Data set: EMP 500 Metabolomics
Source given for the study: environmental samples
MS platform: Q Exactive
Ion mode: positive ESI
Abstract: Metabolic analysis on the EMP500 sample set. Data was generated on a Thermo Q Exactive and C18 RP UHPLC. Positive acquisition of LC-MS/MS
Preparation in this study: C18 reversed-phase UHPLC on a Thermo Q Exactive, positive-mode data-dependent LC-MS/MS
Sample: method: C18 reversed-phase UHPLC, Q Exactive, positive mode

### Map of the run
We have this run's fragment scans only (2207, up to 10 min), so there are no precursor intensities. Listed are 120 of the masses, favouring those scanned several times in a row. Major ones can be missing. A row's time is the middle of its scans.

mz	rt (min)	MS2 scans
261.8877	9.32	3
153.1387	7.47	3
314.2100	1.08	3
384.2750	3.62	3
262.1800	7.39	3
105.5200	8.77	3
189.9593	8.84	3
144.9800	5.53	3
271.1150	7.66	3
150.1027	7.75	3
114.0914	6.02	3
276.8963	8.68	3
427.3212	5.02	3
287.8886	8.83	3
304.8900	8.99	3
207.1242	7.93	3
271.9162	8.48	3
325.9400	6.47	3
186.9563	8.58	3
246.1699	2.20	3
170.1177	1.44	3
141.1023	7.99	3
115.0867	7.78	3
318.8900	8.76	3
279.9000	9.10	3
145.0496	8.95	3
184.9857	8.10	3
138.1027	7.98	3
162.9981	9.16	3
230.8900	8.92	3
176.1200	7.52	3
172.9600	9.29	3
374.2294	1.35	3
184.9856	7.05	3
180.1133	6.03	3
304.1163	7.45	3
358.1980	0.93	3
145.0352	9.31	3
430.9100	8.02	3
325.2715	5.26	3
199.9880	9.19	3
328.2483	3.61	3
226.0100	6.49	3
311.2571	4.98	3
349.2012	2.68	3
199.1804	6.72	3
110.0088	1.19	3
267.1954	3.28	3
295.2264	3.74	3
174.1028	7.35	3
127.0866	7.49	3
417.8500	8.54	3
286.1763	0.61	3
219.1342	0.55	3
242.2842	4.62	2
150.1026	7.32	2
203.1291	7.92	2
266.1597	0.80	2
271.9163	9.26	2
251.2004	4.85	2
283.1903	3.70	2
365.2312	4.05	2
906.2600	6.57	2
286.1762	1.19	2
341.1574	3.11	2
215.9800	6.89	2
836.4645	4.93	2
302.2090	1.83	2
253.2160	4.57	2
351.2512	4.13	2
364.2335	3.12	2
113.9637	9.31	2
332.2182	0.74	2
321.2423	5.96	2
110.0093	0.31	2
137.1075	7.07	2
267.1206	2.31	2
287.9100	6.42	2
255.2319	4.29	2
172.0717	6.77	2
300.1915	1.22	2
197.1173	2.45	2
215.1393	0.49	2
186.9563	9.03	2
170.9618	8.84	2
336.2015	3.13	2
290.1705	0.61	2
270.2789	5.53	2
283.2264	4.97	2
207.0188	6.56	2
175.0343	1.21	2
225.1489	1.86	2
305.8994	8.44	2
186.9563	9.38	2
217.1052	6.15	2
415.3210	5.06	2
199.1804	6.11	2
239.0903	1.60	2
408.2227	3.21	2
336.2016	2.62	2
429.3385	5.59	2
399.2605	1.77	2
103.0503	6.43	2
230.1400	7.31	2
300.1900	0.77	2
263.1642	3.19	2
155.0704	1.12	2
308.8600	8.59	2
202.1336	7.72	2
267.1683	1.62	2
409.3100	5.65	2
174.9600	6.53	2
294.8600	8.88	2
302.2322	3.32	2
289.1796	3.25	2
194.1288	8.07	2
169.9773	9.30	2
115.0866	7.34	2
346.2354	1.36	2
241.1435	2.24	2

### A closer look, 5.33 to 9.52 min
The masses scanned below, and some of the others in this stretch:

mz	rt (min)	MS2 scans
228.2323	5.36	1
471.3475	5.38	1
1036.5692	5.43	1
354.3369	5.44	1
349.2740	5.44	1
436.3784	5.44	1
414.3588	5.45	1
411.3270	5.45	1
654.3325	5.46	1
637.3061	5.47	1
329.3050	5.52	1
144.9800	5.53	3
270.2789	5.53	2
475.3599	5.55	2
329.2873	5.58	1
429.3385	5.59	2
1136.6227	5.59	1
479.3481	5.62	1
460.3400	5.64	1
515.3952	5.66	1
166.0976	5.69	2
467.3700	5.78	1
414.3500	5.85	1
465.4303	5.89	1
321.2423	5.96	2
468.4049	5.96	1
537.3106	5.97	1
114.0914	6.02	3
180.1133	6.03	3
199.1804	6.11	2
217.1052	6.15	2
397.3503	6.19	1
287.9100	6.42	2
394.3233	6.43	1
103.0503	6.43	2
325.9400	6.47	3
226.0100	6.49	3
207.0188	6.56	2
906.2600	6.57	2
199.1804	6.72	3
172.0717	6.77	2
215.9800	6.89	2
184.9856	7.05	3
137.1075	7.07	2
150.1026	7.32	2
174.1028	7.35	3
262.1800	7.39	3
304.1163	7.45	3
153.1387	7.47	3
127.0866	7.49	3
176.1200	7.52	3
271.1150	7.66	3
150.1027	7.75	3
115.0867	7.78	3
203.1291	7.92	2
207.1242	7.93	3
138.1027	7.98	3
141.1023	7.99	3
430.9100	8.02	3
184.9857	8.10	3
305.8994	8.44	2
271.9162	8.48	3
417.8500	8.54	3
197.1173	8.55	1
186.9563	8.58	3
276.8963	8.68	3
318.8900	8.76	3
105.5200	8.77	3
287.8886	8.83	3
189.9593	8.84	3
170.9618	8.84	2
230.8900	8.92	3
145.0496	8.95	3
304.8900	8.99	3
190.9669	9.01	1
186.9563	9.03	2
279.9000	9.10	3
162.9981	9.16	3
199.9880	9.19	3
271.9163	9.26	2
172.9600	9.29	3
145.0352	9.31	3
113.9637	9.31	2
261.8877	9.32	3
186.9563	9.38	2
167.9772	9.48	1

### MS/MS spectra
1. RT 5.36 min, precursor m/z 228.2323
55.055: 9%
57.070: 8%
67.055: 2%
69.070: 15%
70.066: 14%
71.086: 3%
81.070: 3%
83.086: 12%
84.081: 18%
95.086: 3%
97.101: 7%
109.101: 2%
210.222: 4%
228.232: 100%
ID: The ion is C14H30NO+. Estimated probability 1.00.
Fragment ions:
  55.055: C4H7+
  57.070: C4H9+
  67.055: C5H7+
  69.070: C5H9+
  70.066: C4H8N+
  71.086: C5H11+
  81.070: C6H9+
  83.086: C6H11+
  84.081: C5H10N+
  95.086: C7H11+
  97.101: C7H13+
  109.101: C8H13+
  210.222: C14H28N+
  228.232: C14H30NO+ precursor

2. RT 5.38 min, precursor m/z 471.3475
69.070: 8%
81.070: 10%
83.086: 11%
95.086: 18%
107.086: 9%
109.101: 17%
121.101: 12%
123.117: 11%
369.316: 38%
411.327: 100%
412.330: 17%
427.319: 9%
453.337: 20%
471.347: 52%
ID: The ion is C30H47O4+. Estimated probability 0.95.
Fragment ions:
  69.070: C5H9+
  81.070: C6H9+
  83.086: C6H11+
  95.086: C7H11+
  107.086: C8H11+
  109.101: C8H13+
  123.117: C9H15+
  369.316: C26H41O+
  411.327: C28H43O2+
  427.319: C28H43O3+
  453.337: C30H45O3+
  471.347: C30H47O4+ precursor

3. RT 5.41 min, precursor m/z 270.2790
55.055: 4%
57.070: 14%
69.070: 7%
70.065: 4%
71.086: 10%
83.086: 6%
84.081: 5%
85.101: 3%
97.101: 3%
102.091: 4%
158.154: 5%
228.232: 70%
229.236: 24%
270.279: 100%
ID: Likely formula C17H35NO ([M+H]+, ion C17H36NO+). Estimated probability 0.97.
Fragment ions:
  55.055: C4H7+
  57.070: C4H9+
  69.070: C5H9+
  70.065: C4H8N+
  71.086: C5H11+
  83.086: C6H11+
  84.081: C5H10N+
  85.101: C6H13+
  97.101: C7H13+
  102.091: C5H12NO+
  158.154: C9H20NO+
  228.232: C14H30NO+
  270.279: C17H36NO+ precursor

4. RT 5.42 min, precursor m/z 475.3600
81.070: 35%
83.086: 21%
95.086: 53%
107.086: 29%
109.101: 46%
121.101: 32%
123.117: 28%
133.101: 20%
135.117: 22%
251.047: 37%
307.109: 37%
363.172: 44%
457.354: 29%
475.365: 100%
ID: Best ion formula, uncertain: C29H48NO4+. The selected precursor is its M+1 isotope peak. Estimated probability 0.76.

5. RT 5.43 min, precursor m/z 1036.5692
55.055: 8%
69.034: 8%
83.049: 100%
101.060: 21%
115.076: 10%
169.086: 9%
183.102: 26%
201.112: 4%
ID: Best ion formula, uncertain: C50H86NO21+. Estimated probability 0.66.
Fragment ions:
  55.055: C4H7+
  69.034: C4H5O+
  83.049: C5H7O+
  101.060: C5H9O2+
  115.076: C6H11O2+
  169.086: C9H13O3+
  183.102: C10H15O3+
  201.112: C10H17O4+

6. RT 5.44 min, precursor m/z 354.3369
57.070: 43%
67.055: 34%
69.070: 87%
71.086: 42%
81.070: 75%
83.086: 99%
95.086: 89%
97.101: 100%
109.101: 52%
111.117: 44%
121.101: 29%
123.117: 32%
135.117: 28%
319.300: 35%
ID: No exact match. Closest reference: FA 22:1 amide ([M+H]+ 338.3417), shifted by +15.9949 (+O). Ion C22H44NO2+, neutral C22H43NO2. Likely change: an extra oxygen (hydroxylated or oxidized form). The link is tentative.
Fragment ions:
  57.070: C4H9+
  67.055: C5H7+
  69.070: C5H9+
  71.086: C5H11+
  81.070: C6H9+
  83.086: C6H11+
  95.086: C7H11+
  97.101: C7H13+
  109.101: C8H13+
  111.117: C8H15+
  123.117: C9H15+
  135.117: C10H15+
  319.300: C22H39O+

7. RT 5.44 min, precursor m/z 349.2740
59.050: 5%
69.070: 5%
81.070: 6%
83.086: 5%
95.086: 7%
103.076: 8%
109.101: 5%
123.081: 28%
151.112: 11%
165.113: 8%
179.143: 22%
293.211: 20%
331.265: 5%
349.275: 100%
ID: The ion is C22H37O3+. Estimated probability 1.00.
Fragment ions:
  59.050: C3H7O+
  69.070: C5H9+
  81.070: C6H9+
  83.086: C6H11+
  95.086: C7H11+
  103.076: C5H11O2+
  109.101: C8H13+
  123.081: C8H11O+
  151.112: C10H15O+
  179.143: C12H19O+
  293.211: C18H29O3+
  331.265: C22H35O2+
  349.275: C22H37O3+ precursor

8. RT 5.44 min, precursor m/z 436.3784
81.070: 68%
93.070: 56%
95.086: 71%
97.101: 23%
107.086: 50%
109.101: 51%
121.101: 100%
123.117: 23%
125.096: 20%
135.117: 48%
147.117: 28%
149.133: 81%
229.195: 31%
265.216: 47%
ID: The ion is C27H50NO3+. Estimated probability 0.99.
Fragment ions:
  81.070: C6H9+
  93.070: C7H9+
  95.086: C7H11+
  97.101: C7H13+
  107.086: C8H11+
  109.101: C8H13+
  123.117: C9H15+
  125.096: C8H13O+
  135.117: C10H15+
  147.117: C11H15+
  149.133: C11H17+
  229.195: C17H25+
  265.216: C17H29O2+

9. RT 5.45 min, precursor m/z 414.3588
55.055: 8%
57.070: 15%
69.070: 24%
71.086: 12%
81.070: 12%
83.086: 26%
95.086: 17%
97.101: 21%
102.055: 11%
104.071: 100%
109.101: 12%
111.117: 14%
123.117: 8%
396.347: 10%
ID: The ion is C24H48NO4+. Estimated probability 1.00. Class: Carboxylic acids and derivatives.
Fragment ions:
  55.055: C4H7+
  57.070: C4H9+
  69.070: C5H9+
  71.086: C5H11+
  81.070: C6H9+
  83.086: C6H11+
  95.086: C7H11+
  97.101: C7H13+
  102.055: C4H8NO2+
  104.071: C4H10NO2+
  109.101: C8H13+
  111.117: C8H15+
  123.117: C9H15+
  396.347: C24H46NO3+

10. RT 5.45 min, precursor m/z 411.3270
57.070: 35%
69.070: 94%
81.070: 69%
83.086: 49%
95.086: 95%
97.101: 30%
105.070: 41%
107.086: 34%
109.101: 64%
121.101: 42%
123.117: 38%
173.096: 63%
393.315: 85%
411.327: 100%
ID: The ion is C28H43O2+. Estimated probability 1.00.
Fragment ions:
  57.070: C4H9+
  69.070: C5H9+
  81.070: C6H9+
  83.086: C6H11+
  95.086: C7H11+
  97.101: C7H13+
  105.070: C8H9+
  107.086: C8H11+
  109.101: C8H13+
  123.117: C9H15+
  173.096: C12H13O+
  393.315: C28H41O+
  411.327: C28H43O2+ precursor

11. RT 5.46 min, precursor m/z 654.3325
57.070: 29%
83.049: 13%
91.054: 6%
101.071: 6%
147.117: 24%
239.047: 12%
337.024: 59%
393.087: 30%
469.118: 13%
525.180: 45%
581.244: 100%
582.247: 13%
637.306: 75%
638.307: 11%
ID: Best ion formula, uncertain: C33H54NO8P2+. Estimated probability 0.79.
Structure candidates for C33H50O8P2 [M+NH4]+, most likely first:
  CC(C)(C)c1ccc(OP2(=O)OCC3(CO2)COP(=O)(Oc2ccc(C(C)(C)C)cc2C(C)(C)C)OC3)c(C(C)(C)C)c1 51%
  not listed 49%
Fragment ions:
  57.070: C4H9+
  83.049: C5H7O+
  91.054: C7H7+
  147.117: C11H15+
  239.047: C11H12O4P+
  337.024: C11H15O8P2+
  393.087: C15H23O8P2+
  469.118: C21H27O8P2+
  525.180: C25H35O8P2+
  581.244: C29H43O8P2+
  637.306: C33H51O8P2+

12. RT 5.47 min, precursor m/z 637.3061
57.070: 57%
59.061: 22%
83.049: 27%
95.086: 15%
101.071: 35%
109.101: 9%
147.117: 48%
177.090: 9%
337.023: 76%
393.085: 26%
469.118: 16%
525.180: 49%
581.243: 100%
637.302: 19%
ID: Best ion formula, uncertain: C33H51O8P2+. Estimated probability 0.77.
Fragment ions:
  57.070: C4H9+
  83.049: C5H7O+
  95.086: C7H11+
  109.101: C8H13+
  147.117: C11H15+
  337.023: C11H15O8P2+
  393.085: C15H23O8P2+
  469.118: C21H27O8P2+
  525.180: C25H35O8P2+
  581.243: C29H43O8P2+
  637.302: C33H51O8P2+ precursor

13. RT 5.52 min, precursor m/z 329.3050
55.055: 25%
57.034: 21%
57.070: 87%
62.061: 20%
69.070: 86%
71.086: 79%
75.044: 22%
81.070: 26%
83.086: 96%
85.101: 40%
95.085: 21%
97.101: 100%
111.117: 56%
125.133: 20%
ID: A weak lead: MG O-17:1, C20H40O3, [M+H]+. Estimated probability 0.50.
Fragment ions:
  55.055: C4H7+
  57.034: C3H5O+
  57.070: C4H9+
  69.070: C5H9+
  71.086: C5H11+
  75.044: C3H7O2+
  81.070: C6H9+
  83.086: C6H11+
  85.101: C6H13+
  95.085: C7H11+
  97.101: C7H13+
  111.117: C8H15+
  125.133: C9H17+

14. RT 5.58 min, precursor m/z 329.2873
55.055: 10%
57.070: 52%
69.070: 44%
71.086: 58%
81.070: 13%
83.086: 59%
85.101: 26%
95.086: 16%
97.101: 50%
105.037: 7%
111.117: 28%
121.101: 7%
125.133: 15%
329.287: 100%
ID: Fragments with one fitting formula: 125.133 C9H17+, 111.117 C8H15+, 97.101 C7H13+, 95.086 C7H11+, 85.101 C6H13+, 83.086 C6H11+, 81.070 C6H9+, 71.086 C5H11+, 69.070 C5H9+, 57.070 C4H9+, 55.055 C4H7+. Tentative formulas, best first: C20H41OS+ 0.21.

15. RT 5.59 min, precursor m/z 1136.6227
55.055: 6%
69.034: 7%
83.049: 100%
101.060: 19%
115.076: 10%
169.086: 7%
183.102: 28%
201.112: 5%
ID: Fragments with one fitting formula: 69.034 C4H5O+, 55.055 C4H7+.

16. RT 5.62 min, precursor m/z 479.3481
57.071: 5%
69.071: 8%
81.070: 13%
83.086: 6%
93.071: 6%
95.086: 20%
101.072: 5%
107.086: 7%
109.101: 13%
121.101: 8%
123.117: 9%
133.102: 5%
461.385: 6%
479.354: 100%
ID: Fragments with one fitting formula: 133.102 C10H13+, 123.117 C9H15+, 109.101 C8H13+, 107.086 C8H11+, 101.072 C4H9N2O+, 95.086 C7H11+, 93.071 C7H9+, 83.086 C6H11+, 81.070 C6H9+, 69.071 C5H9+, 57.071 C4H9+. Tentative formulas, best first: C27H47N2O5+ 0.44.

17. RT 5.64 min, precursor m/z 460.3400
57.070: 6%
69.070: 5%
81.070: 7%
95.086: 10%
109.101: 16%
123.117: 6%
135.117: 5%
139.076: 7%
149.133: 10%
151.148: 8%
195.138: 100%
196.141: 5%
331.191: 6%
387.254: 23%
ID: Likely formula C28H42O4 ([M+NH4]+, ion C28H46NO4+). Estimated probability 0.80.
Fragment ions:
  57.070: C4H9+
  69.070: C5H9+
  81.070: C6H9+
  95.086: C7H11+
  109.101: C8H13+
  123.117: C9H15+
  135.117: C10H15+
  139.076: C8H11O2+
  149.133: C11H17+
  151.148: C11H19+
  195.138: C12H19O2+
  331.191: C20H27O4+
  387.254: C24H35O4+

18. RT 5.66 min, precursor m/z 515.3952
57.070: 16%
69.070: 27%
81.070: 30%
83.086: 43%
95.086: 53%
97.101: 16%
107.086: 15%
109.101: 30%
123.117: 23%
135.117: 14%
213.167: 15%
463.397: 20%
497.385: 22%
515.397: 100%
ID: Losses from the precursor: H2O to 497.385. Fragments with one fitting formula: 135.117 C10H15+, 123.117 C9H15+, 109.101 C8H13+, 107.086 C8H11+, 97.101 C7H13+, 95.086 C7H11+, 83.086 C6H11+, 81.070 C6H9+, 69.070 C5H9+, 57.070 C4H9+.

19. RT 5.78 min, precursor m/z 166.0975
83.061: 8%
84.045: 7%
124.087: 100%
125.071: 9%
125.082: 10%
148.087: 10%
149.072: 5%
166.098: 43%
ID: Likely formula C8H11N3O ([M+H]+, ion C8H12N3O+). Estimated probability 0.89.
Structure candidates for C8H11N3O [M+H]+, most likely first:
  N-(2,5-dimethylpyrimidin-4-yl)acetamide, CC(=O)Nc1nc(C)ncc1C (in silico) 9%
  CC(=O)Nc1cnc(C)nc1C (in silico) 4%
  CC(=O)Nc1nc(C)cnc1C (in silico) 4%
  not listed 83%
Fragment ions:
  83.061: C4H7N2+
  84.045: C4H6NO+
  124.087: C6H10N3+
  125.071: C6H9N2O+
  148.087: C8H10N3+
  149.072: C8H9N2O+
  166.098: C8H12N3O+ precursor

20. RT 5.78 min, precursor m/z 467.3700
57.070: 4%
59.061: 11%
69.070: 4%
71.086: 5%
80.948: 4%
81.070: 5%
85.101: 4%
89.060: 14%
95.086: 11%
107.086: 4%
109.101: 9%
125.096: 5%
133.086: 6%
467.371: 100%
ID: Fragments with one fitting formula: 109.101 C8H13+, 107.086 C8H11+, 95.086 C7H11+, 89.060 C4H9O2+, 85.101 C6H13+, 81.070 C6H9+, 71.086 C5H11+, 69.070 C5H9+, 59.061 C2H7N2+, 57.070 C4H9+.

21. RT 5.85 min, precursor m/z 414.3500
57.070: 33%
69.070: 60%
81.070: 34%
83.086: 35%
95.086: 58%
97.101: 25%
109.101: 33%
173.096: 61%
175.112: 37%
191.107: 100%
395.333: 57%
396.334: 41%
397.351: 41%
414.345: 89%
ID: Fragments with one fitting formula: 109.101 C8H13+, 97.101 C7H13+, 95.086 C7H11+, 83.086 C6H11+, 81.070 C6H9+, 69.070 C5H9+, 57.070 C4H9+.

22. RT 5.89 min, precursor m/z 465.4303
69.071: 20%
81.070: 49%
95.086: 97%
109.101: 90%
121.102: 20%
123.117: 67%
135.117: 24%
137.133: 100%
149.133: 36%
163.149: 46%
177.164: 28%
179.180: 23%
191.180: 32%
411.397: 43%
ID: Likely formula C30H56O3 ([M+H]+, ion C30H57O3+). Estimated probability 0.87.
Fragment ions:
  69.071: C5H9+
  81.070: C6H9+
  95.086: C7H11+
  109.101: C8H13+
  123.117: C9H15+
  135.117: C10H15+
  137.133: C10H17+
  149.133: C11H17+
  163.149: C12H19+
  177.164: C13H21+
  179.180: C13H23+
  191.180: C14H23+
  411.397: C30H51+

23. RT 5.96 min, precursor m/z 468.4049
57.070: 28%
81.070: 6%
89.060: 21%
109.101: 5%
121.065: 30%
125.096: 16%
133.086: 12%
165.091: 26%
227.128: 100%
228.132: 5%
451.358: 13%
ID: Best ion formula, uncertain: C28H54NO4+. Estimated probability 0.81.
Fragment ions:
  57.070: C4H9+
  81.070: C6H9+
  109.101: C8H13+
  121.065: C8H9O+
  125.096: C8H13O+
  165.091: C10H13O2+
  227.128: C12H19O4+

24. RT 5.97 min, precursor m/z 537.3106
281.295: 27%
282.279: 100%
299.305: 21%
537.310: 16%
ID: Best ion formula, uncertain: C31H47NaO4P+. This ion alone may not settle the call. Much of the strong signal is not assigned to this ion.

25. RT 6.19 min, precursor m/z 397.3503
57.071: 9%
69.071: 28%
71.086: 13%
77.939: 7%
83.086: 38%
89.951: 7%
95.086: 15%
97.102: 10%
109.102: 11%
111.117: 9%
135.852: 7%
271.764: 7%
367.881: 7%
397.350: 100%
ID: Fragments with one fitting formula: 111.117 C8H15+, 109.102 C8H13+, 97.102 C7H13+, 95.086 C7H11+, 83.086 C6H11+, 71.086 C5H11+, 69.071 C5H9+, 57.071 C4H9+. Tentative formulas, best first: C25H49OS+ 0.16.

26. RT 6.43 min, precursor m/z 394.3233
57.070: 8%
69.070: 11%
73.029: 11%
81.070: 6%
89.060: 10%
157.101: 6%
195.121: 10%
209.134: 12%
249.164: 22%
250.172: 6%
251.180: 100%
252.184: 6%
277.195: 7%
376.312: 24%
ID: Losses from the precursor: H2O to 376.312. Fragments with one fitting formula: 157.101 C12H13+, 89.060 C4H9O2+, 81.070 C6H9+, 73.029 C3H5O2+, 69.070 C5H9+, 57.070 C4H9+.

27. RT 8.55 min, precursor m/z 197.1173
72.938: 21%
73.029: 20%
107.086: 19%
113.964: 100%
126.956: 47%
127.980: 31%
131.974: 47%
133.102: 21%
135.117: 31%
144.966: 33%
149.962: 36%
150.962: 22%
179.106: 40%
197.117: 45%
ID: The ion is C11H17O3+. Much of the strong signal is not assigned to this ion.

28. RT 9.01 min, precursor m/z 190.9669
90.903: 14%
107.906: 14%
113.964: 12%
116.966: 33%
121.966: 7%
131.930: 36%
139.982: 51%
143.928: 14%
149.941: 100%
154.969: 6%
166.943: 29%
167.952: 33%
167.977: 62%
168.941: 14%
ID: Reads as inorganic or metal-containing ion. Estimated probability 0.80.

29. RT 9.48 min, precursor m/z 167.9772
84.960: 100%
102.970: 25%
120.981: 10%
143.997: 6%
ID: Reads as inorganic or metal-containing ion. Estimated probability 0.80.

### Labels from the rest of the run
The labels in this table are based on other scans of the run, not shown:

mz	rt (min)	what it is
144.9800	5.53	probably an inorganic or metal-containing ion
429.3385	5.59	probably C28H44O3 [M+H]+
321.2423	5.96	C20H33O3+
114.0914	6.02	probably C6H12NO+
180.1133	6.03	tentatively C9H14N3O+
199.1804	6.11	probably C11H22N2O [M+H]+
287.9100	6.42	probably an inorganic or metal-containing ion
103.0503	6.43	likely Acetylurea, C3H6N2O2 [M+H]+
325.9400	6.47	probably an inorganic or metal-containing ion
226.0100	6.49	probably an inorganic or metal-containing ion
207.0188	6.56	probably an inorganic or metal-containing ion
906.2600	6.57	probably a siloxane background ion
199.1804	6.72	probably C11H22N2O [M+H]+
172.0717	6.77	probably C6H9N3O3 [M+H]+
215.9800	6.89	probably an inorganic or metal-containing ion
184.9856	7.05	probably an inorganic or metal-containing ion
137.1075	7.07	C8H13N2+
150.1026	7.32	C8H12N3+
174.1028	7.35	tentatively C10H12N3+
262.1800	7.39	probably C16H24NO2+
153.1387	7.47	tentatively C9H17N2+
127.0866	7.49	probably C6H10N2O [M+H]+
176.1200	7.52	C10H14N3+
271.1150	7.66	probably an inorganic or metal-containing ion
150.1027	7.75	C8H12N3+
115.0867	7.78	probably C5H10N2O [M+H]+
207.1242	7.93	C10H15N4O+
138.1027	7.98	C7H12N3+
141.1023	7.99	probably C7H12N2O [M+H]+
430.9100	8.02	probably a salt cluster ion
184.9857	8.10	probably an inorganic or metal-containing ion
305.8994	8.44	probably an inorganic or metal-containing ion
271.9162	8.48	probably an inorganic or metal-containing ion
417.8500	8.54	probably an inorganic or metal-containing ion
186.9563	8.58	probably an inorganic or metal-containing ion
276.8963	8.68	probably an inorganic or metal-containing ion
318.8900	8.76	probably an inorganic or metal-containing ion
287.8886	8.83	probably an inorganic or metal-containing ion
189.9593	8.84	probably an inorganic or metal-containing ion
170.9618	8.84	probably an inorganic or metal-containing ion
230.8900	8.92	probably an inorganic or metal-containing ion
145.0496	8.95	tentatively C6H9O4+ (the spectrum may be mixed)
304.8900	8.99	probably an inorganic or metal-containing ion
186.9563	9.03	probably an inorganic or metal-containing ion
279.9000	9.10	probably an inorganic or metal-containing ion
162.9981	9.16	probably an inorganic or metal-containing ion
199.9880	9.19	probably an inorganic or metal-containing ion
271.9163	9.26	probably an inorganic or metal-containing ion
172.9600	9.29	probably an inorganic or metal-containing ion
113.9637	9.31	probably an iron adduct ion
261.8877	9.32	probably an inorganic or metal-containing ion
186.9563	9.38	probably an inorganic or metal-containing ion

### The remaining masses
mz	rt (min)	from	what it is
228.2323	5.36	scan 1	C14H30NO+
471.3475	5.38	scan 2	C30H47O4+
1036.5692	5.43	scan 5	tentatively C50H86NO21+
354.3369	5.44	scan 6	probably C22H43NO2 [M+H]+
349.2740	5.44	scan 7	C22H37O3+
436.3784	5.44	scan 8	C27H50NO3+
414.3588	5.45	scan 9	C24H48NO4+
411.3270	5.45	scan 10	C28H43O2+
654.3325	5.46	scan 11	tentatively C33H54NO8P2+
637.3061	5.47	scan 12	tentatively C33H51O8P2+
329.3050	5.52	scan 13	tentatively MG O-17:1, C20H40O3 [M+H]+
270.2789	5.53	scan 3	probably C17H35NO [M+H]+
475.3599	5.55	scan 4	perhaps an isotope peak of C29H48NO4+
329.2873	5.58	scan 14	unknown
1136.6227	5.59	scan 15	unknown
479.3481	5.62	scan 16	unknown
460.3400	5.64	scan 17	probably C28H42O4 [M+NH4]+
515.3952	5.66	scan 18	unknown
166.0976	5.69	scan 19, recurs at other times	probably C8H11N3O [M+H]+ (perhaps background, or a peak's tail)
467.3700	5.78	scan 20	unknown
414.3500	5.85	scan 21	unknown
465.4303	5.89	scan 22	probably C30H56O3 [M+H]+
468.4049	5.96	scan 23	tentatively C28H54NO4+
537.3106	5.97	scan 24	tentatively C31H47NaO4P+ (the spectrum may be mixed)
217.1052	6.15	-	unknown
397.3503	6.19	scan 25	unknown
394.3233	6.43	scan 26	unknown
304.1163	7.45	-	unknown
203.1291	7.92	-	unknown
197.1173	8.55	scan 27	probably C11H17O3+ (the spectrum may be mixed)
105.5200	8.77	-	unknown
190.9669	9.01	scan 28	probably an inorganic or metal-containing ion
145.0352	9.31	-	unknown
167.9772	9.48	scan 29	probably an inorganic or metal-containing ion